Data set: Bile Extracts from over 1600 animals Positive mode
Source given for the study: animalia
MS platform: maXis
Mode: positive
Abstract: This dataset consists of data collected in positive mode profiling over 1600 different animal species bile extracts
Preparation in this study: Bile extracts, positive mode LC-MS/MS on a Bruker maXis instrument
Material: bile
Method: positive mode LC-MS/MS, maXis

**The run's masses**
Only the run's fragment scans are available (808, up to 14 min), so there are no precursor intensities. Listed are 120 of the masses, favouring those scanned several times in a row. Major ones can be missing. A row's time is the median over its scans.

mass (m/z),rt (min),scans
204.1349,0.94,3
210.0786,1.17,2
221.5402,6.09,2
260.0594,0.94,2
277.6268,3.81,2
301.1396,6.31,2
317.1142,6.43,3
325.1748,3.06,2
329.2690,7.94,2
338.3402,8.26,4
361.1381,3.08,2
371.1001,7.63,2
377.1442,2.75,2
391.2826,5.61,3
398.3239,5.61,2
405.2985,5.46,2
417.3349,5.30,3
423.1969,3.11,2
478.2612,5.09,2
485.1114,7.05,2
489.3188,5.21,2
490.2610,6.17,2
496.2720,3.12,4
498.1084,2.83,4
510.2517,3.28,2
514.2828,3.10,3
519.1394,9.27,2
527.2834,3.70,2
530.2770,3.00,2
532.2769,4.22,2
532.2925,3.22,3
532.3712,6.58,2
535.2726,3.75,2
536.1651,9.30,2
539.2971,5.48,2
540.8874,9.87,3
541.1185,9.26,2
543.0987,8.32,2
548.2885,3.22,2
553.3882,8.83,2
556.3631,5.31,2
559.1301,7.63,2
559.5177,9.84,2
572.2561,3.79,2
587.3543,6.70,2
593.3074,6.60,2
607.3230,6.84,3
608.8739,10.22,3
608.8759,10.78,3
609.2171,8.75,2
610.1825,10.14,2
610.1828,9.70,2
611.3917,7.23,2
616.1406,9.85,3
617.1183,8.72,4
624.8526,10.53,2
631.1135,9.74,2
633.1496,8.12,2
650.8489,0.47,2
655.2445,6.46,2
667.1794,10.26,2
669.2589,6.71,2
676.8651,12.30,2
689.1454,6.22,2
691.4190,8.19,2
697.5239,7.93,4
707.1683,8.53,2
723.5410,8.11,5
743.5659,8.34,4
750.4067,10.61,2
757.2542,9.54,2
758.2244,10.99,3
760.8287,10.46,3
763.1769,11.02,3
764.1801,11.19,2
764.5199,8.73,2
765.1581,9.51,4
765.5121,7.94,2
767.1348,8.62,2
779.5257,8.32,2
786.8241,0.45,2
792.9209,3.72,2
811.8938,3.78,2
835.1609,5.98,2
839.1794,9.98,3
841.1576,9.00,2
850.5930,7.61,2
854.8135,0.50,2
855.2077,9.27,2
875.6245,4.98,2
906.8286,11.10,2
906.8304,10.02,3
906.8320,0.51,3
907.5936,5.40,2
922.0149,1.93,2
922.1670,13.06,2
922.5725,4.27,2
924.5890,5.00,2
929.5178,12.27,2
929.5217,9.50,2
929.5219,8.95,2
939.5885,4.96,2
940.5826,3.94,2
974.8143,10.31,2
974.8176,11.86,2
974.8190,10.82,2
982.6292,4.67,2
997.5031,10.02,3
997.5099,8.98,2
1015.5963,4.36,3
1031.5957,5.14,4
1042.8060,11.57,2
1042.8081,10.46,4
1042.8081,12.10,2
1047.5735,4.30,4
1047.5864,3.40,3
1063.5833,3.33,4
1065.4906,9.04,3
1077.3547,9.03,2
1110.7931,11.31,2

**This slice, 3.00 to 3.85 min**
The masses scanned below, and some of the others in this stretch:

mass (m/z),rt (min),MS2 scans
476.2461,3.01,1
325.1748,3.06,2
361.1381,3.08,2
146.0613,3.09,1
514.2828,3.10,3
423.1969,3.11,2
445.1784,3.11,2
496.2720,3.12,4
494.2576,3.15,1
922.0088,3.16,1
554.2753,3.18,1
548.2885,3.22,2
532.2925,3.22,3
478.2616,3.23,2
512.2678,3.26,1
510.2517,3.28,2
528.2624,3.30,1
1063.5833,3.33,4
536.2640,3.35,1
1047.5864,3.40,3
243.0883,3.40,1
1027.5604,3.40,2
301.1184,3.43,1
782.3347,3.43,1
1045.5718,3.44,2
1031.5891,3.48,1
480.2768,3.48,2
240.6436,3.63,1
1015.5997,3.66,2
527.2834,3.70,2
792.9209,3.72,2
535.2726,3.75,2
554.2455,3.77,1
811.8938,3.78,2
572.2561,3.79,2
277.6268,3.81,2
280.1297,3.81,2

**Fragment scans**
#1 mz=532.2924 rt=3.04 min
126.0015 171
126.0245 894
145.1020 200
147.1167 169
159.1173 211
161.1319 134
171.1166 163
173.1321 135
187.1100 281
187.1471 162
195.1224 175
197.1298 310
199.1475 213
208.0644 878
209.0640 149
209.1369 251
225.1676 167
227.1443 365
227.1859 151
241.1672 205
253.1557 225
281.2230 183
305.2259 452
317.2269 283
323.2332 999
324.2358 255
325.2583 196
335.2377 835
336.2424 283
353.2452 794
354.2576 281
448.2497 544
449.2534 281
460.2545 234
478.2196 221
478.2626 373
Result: Best ion formula, uncertain: C26H46NO8S+. (p = 0.78). Likely class: Steroids and steroid derivatives. This scan alone may not settle the call.
Annotated peaks: m/z 126.0015 C5H4NOS+ | m/z 145.1020 C11H13+ | m/z 147.1167 C11H15+ | m/z 159.1173 C12H15+ | m/z 161.1319 C12H17+ | m/z 171.1166 C13H15+ | m/z 173.1321 C13H17+ | m/z 187.1471 C14H19+ | m/z 195.1224 C8H19O5+ | m/z 199.1475 C15H19+ | m/z 208.0644 C7H14NO4S+ | m/z 209.0640 C11H13O2S+ | m/z 225.1676 C14H25S+ | m/z 227.1443 C16H19O+ | m/z 305.2259 C23H29+ | m/z 317.2269 C24H29+ | m/z 325.2583 C20H37OS+ | m/z 335.2377 C24H31O+ | m/z 353.2452 C24H33O2+ | m/z 449.2534 C25H37O7+ | m/z 460.2545 C26H38NO4S+ | m/z 478.2626 C26H40NO5S+ (loss of 3 H2O)
Possible structures for C26H45NO8S [M+H]+ (probability): 11% CC(CCC(=O)NCCS(=O)(=O)O)C1CCC2(O)C3C(O)CC4CC(O)CC(O)C4(C)C3CCC12C | 7% CC(CCC(=O)NCCS(=O)(=O)O)C1CCC2C3C(O)CC4C(O)C(O)CCC4(C)C3CC(O)C12C | 82% something else

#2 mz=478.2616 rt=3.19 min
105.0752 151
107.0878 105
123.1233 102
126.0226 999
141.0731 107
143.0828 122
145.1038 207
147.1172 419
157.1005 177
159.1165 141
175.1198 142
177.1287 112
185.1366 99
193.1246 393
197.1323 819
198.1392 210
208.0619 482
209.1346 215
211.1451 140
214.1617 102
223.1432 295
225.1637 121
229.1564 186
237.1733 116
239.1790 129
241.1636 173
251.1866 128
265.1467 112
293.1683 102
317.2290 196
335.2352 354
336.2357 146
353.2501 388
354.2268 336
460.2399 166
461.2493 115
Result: [M+H-2H2O]+ of C26H43NO7S; a weak lead is CC(CCC(=O)NCCS(=O)(=O)O)C1CCC2C3C(O)CC4CC(O)CCC4(C)C3CC(=O)C12C or something close to it. (p = 0.60). Likely class: Steroids and steroid derivatives.
Annotated peaks: m/z 126.0226 C2H8NO3S+ | m/z 141.0731 C8H13S+ | m/z 145.1038 C8H17S+ | m/z 147.1172 C11H15+ | m/z 157.1005 C12H13+ | m/z 159.1165 C12H15+ | m/z 177.1287 C12H17O+ | m/z 185.1366 C11H21S+ | m/z 193.1246 C9H21O2S+ | m/z 197.1323 C15H17+ | m/z 198.1392 C15H18+• | m/z 208.0619 C10H10NO4+ | m/z 209.1346 C13H21S+ | m/z 214.1617 C12H24NS+ | m/z 225.1637 C17H21+ | m/z 237.1733 C14H23NO2+• | m/z 239.1790 C18H23+ | m/z 241.1636 C14H25OS+ | m/z 251.1866 C12H27O5+ | m/z 265.1467 C12H25O4S+ | m/z 335.2352 C24H31O+

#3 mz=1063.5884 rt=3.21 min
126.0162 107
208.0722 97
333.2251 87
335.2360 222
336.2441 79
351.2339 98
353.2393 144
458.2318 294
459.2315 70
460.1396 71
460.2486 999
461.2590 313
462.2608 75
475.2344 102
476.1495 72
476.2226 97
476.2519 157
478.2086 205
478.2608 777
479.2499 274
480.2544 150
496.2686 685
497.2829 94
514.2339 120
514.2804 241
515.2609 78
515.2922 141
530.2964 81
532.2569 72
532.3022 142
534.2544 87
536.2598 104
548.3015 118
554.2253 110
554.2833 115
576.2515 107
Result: C46H83N10O18+; most likely C23H41N5O9 as [2M+H]+. No structure assigned. This ion alone may not settle the call. (p = 0.81).
Annotated peaks: m/z 208.0722 C9H10N3O3+ | m/z 335.2360 C24H31O+ | m/z 336.2441 C22H30N3+

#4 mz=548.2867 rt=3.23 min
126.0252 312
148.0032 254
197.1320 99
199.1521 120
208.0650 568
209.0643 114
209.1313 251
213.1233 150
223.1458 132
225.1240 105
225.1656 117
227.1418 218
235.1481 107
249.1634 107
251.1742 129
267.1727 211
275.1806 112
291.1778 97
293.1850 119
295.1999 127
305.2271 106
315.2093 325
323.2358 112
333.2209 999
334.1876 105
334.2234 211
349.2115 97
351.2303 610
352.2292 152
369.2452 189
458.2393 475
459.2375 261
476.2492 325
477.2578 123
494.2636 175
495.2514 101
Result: Best ion formula, uncertain: C26H46NO9S+. (p = 0.88). Likely class: Steroids and steroid derivatives.
Annotated peaks: m/z 197.1320 C15H17+ | m/z 199.1521 C12H23S+ | m/z 208.0650 C7H14NO4S+ | m/z 209.1313 C16H17+ | m/z 227.1418 C16H19O+ | m/z 235.1481 C18H19+ | m/z 249.1634 C19H21+ | m/z 267.1727 C19H23O+ | m/z 275.1806 C21H23+ | m/z 291.1778 C18H27OS+ | m/z 305.2271 C23H29+ | m/z 323.2358 C23H31O+ | m/z 333.2209 C24H29O+ | m/z 334.1876 C15H28NO7+ | m/z 351.2303 C24H31O2+ | m/z 476.2492 C26H38NO5S+ | m/z 477.2578 C26H39NO5S+•

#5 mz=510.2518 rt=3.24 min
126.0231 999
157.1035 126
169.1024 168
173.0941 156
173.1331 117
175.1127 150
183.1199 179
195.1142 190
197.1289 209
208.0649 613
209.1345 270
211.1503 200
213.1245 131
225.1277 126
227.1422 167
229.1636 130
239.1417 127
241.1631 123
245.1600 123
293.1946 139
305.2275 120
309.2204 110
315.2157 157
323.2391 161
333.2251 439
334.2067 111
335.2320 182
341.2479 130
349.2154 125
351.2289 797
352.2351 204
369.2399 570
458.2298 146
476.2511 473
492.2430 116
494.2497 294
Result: [M+H]+ of C26H39NO7S; a weak lead is Taurodehydrocholic acid, CC(CCC(=O)NCCS(=O)(=O)O)C1CCC2C3C(=O)CC4CC(=O)CCC4(C)C3CC(=O)C12C or something close to it. This scan alone may not settle the call. (p = 0.57).
Annotated peaks: m/z 126.0231 C2H8NO3S+ | m/z 157.1035 C9H17S+ | m/z 169.1024 C13H13+ | m/z 173.1331 C13H17+ | m/z 175.1127 C12H15O+ | m/z 183.1199 C11H19S+ | m/z 208.0649 C7H14NO4S+ | m/z 209.1345 C13H21S+ | m/z 211.1503 C13H23S+ | m/z 225.1277 C16H17O+ | m/z 227.1422 C16H19O+ | m/z 229.1636 C13H25OS+ | m/z 239.1417 C17H19O+ | m/z 241.1631 C14H25OS+ | m/z 305.2275 C23H29+ | m/z 309.2204 C22H29O+ | m/z 334.2067 C16H32NO4S+ | m/z 341.2479 C23H33O2+ | m/z 349.2154 C24H29O2+ | m/z 369.2399 C24H33O3+ | m/z 492.2430 C26H38NO6S+ (loss of H2O)
Possible structures (probability): 7% Taurodehydrocholic acid, CC(CCC(=O)NCCS(=O)(=O)O)C1CCC2C3C(=O)CC4CC(=O)CCC4(C)C3CC(=O)C12C as [M+H]+ | 3% CC(CCC(=O)NCCS(=O)(=O)O)C1CCC2C3C(=O)CC4(C)CC(=O)CCC4C3CC(=O)C12C as [M+H]+ | 3% CC(CCC(=O)NCCS(=O)(=O)O)C1CCC2C3C(=O)C(=O)C4CC(O)CCC4(C)C3CC(O)C12C as [M+H-H2O]+ (in silico) | 87% something else

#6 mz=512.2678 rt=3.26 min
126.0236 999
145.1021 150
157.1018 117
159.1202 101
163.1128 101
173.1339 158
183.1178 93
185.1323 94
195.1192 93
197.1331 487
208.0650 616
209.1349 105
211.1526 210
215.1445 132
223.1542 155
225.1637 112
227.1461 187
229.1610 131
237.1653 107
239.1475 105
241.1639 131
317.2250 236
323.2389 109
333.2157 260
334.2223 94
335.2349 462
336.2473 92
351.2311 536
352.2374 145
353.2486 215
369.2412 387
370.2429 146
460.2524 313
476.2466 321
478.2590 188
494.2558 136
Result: Composition C26H42NO7S+; not identified further. (p = 0.96). Likely class: Steroids and steroid derivatives.
Annotated peaks: m/z 145.1021 C11H13+ | m/z 157.1018 C12H13+ | m/z 159.1202 C9H19S+ | m/z 163.1128 C11H15O+ | m/z 173.1339 C13H17+ | m/z 183.1178 C14H15+ | m/z 185.1323 C14H17+ | m/z 195.1192 C12H19S+ | m/z 197.1331 C15H17+ | m/z 208.0650 C7H14NO4S+ | m/z 209.1349 C13H21S+ | m/z 211.1526 C13H23S+ | m/z 215.1445 C15H19O+ | m/z 223.1542 C10H23O5+ | m/z 225.1637 C17H21+ | m/z 227.1461 C13H23OS+ | m/z 229.1610 C13H25OS+ | m/z 237.1653 C18H21+ | m/z 241.1639 C14H25OS+ | m/z 317.2250 C24H29+ | m/z 335.2349 C24H31O+ | m/z 351.2311 C24H31O2+ | m/z 369.2412 C24H33O3+ | m/z 476.2466 C26H38NO5S+ (loss of 2 H2O) | m/z 494.2558 C26H40NO6S+ (loss of H2O)

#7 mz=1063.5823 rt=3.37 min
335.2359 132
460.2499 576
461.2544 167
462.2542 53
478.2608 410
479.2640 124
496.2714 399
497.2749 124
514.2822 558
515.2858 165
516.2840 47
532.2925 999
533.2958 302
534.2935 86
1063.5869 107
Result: Composition C52H91N2O16S2+; not identified further. (p = 0.94) Likely class: Steroids and steroid derivatives.

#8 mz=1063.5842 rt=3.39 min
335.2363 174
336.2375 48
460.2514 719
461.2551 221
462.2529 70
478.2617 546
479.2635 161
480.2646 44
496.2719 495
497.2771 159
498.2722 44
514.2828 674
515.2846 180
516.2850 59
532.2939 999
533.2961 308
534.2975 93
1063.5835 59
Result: Composition C52H91N2O16S2+; not identified further. (p = 0.94) Likely class: Steroids and steroid derivatives.

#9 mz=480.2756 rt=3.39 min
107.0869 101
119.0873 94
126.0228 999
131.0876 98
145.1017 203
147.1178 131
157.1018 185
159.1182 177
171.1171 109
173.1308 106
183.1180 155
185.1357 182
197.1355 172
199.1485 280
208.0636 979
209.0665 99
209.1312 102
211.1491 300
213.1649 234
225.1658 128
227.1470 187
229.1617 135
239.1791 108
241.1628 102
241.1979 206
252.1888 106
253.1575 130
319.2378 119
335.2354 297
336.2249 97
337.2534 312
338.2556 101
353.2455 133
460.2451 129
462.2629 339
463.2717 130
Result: [M+H-2H2O]+ of C26H45NO7S: Taurocholic acid, CC(CCC(=O)NCCS(=O)(=O)O)C1CCC2C3C(O)CC4CC(O)CCC4(C)C3CC(O)C12C, or an isomer much like it. (p = 0.93). Likely class: Steroids and steroid derivatives.
Annotated peaks: m/z 126.0228 C2H8NO3S+ | m/z 145.1017 C11H13+ | m/z 147.1178 C11H15+ | m/z 157.1018 C12H13+ | m/z 159.1182 C12H15+ | m/z 171.1171 C13H15+ | m/z 183.1180 C14H15+ | m/z 185.1357 C11H21S+ | m/z 197.1355 C12H21S+ | m/z 199.1485 C15H19+ | m/z 208.0636 C7H14NO4S+ | m/z 209.1312 C16H17+ | m/z 211.1491 C16H19+ | m/z 213.1649 C16H21+ | m/z 225.1658 C14H25S+ | m/z 227.1470 C13H23OS+ | m/z 229.1617 C13H25OS+ | m/z 239.1791 C18H23+ | m/z 241.1628 C14H25OS+ | m/z 241.1979 C15H29S+ | m/z 252.1888 C19H24+• | m/z 253.1575 C18H21O+ | m/z 335.2354 C24H31O+ | m/z 337.2534 C24H33O+ | m/z 353.2455 C24H33O2+
Possible structures for C26H45NO7S [M+H-2H2O]+ (probability): 48% Taurocholic acid, CC(CCC(=O)NCCS(=O)(=O)O)C1CCC2C3C(O)CC4CC(O)CCC4(C)C3CC(O)C12C | 11% CC(CCC(=O)NCCS(=O)(=O)O)C1C(O)CC2C3C(O)CC4CC(O)CCC4(C)C3CCC21C | 6% CC(CCC(=O)NCCS(=O)(=O)O)C1CCC2C3(O)CCC4CC(O)CCC4(C)C3CC(O)C12C | 35% something else

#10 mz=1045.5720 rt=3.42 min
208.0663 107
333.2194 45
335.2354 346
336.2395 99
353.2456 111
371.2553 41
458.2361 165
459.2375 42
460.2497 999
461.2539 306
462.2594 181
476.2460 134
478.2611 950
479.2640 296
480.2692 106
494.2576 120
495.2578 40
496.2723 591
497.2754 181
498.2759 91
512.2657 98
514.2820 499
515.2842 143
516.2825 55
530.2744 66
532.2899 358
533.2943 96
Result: Best ion formula, uncertain: C52H89N2O15S2+. This ion alone may not settle the call. (p = 0.83).
Annotated peaks: m/z 208.0663 C10H12N2OS+•

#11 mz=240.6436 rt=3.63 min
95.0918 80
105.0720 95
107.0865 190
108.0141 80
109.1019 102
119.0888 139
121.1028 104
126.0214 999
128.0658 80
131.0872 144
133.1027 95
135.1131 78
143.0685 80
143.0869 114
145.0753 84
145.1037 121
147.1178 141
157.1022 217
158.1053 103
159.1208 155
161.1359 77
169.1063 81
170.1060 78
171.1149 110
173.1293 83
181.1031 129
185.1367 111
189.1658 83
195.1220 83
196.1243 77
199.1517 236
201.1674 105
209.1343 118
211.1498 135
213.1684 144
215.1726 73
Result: No confident formula. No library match.

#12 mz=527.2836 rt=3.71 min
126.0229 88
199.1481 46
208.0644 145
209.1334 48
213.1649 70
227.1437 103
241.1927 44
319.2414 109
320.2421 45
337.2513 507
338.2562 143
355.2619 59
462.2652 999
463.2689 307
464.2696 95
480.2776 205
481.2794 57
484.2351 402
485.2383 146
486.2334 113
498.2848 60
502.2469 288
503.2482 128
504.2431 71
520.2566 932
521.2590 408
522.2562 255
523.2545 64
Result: Composition C27H43O10+; not identified further. This scan alone may not settle the call. Some main peaks are unassigned, so the spectrum may be mixed.

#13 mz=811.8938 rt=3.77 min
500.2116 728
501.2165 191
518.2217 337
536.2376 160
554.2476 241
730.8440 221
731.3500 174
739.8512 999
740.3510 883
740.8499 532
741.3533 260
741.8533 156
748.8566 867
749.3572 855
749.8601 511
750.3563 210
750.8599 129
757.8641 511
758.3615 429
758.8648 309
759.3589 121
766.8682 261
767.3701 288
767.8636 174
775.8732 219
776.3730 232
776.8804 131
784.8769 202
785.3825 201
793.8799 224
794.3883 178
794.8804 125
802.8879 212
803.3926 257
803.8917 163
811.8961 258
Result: Neutral losses: 2 H2O to 775.8732, 3 H2O to 757.8641. No confident formula. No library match.

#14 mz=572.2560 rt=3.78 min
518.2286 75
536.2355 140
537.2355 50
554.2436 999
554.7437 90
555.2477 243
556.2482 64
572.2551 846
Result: Formula only (level 4): C29H30FN9O3, [M+H]+.
Annotated peaks: m/z 518.2286 C27H29FN7O3+ (loss of C2H2N2) | m/z 536.2355 C29H27FN9O+ (loss of 2 H2O) | m/z 537.2355 C29H29N8O3+ (loss of H2FN) | m/z 554.2436 C29H29FN9O2+ (loss of H2O) | m/z 572.2551 C29H31FN9O3+ precursor

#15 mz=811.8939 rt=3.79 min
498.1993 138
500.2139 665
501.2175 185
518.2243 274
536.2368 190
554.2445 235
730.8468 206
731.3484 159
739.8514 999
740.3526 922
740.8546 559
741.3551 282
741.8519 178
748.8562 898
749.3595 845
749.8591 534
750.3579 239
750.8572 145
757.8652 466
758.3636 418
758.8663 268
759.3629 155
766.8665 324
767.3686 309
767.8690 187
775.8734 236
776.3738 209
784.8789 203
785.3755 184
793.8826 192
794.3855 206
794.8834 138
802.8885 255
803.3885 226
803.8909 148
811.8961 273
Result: Neutral losses: H2O to 793.8826, 2 H2O to 775.8734, 3 H2O to 757.8652. No confident formula. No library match.

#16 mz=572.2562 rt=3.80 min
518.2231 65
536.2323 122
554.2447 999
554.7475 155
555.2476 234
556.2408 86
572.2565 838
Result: Neutral losses: H2O to 554.2447. Ranked ion formulas (unconfirmed): C23H42NO15+, score 0.59. The first would be C23H41NO15 as [M+H]+. Assuming C23H42NO15+: assigned ions: 554.2447 C23H40NO14+, 536.2323 C23H38NO13+, 518.2231 C23H36NO12+. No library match.

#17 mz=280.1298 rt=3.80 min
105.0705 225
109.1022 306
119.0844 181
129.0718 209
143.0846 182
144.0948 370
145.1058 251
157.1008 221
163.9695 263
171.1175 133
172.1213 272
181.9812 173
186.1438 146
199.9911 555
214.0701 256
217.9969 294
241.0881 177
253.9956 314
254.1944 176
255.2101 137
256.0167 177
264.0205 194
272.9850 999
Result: By mass alone: 171.1175 C13H15+, 109.1022 C8H13+, 105.0705 C8H9+. No confident formula. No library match.

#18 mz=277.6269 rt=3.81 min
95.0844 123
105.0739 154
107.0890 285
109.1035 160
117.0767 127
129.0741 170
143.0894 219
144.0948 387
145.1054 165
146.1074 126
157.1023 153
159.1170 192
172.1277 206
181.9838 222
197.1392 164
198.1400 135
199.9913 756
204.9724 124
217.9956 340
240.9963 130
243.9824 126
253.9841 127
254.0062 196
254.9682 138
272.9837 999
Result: No confident formula. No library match.

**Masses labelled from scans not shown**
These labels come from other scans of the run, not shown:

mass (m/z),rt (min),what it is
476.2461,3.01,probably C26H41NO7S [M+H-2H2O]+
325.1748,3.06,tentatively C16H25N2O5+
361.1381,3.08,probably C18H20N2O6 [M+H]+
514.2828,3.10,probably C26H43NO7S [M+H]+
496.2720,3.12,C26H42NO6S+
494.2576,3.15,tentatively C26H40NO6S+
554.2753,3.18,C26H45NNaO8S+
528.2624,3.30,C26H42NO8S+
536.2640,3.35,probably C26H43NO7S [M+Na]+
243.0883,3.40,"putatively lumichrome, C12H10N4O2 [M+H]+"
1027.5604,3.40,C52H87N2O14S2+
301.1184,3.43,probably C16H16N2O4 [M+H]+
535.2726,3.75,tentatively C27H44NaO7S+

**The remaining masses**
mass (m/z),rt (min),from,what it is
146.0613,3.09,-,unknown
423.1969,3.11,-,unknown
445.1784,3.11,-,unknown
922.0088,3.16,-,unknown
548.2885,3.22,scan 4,tentatively C26H46NO9S+
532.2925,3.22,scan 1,tentatively C26H46NO8S+
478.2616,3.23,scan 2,"tentatively CC(CCC(=O)NCCS(=O)(=O)O)C1CCC2C3C(O)CC4CC(O)CCC4(C)C3CC(=O)C12C or an isomer, C26H43NO7S [M+H-2H2O]+"
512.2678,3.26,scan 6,C26H42NO7S+
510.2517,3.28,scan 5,"tentatively Taurodehydrocholic acid or an isomer, C26H39NO7S [M+H]+"
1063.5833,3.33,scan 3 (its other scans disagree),probably C23H41N5O9 [2M+H]+
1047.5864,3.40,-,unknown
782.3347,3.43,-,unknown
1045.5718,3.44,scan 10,tentatively C52H89N2O15S2+
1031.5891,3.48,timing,probably [2M+H]+ of the molecule that gives 480.2768 (Taurocholic acid or an isomer)
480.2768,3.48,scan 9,"Taurocholic acid or an isomer, C26H45NO7S [M+H-2H2O]+"
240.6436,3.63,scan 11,unknown
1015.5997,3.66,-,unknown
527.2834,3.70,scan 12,probably C27H43O10+ (the spectrum may be mixed)
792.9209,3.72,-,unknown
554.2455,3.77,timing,probably [M+H-H2O]+ of the molecule that gives 572.2561 (C29H30FN9O3)
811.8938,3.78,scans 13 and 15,unknown
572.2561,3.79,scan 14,probably C29H30FN9O3 [M+H]+
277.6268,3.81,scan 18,unknown
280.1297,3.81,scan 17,unknown

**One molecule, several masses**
- At 3.48 min, 2 masses probably come from one molecule, Taurocholic acid or an isomer (C26H45NO7S): 480.2768 [M+H-2H2O]+ and 1031.5891 [2M+H]+.
- At 3.79 min, 2 masses probably come from one molecule, C29H30FN9O3: 572.2561 [M+H]+ and 554.2455 [M+H-H2O]+.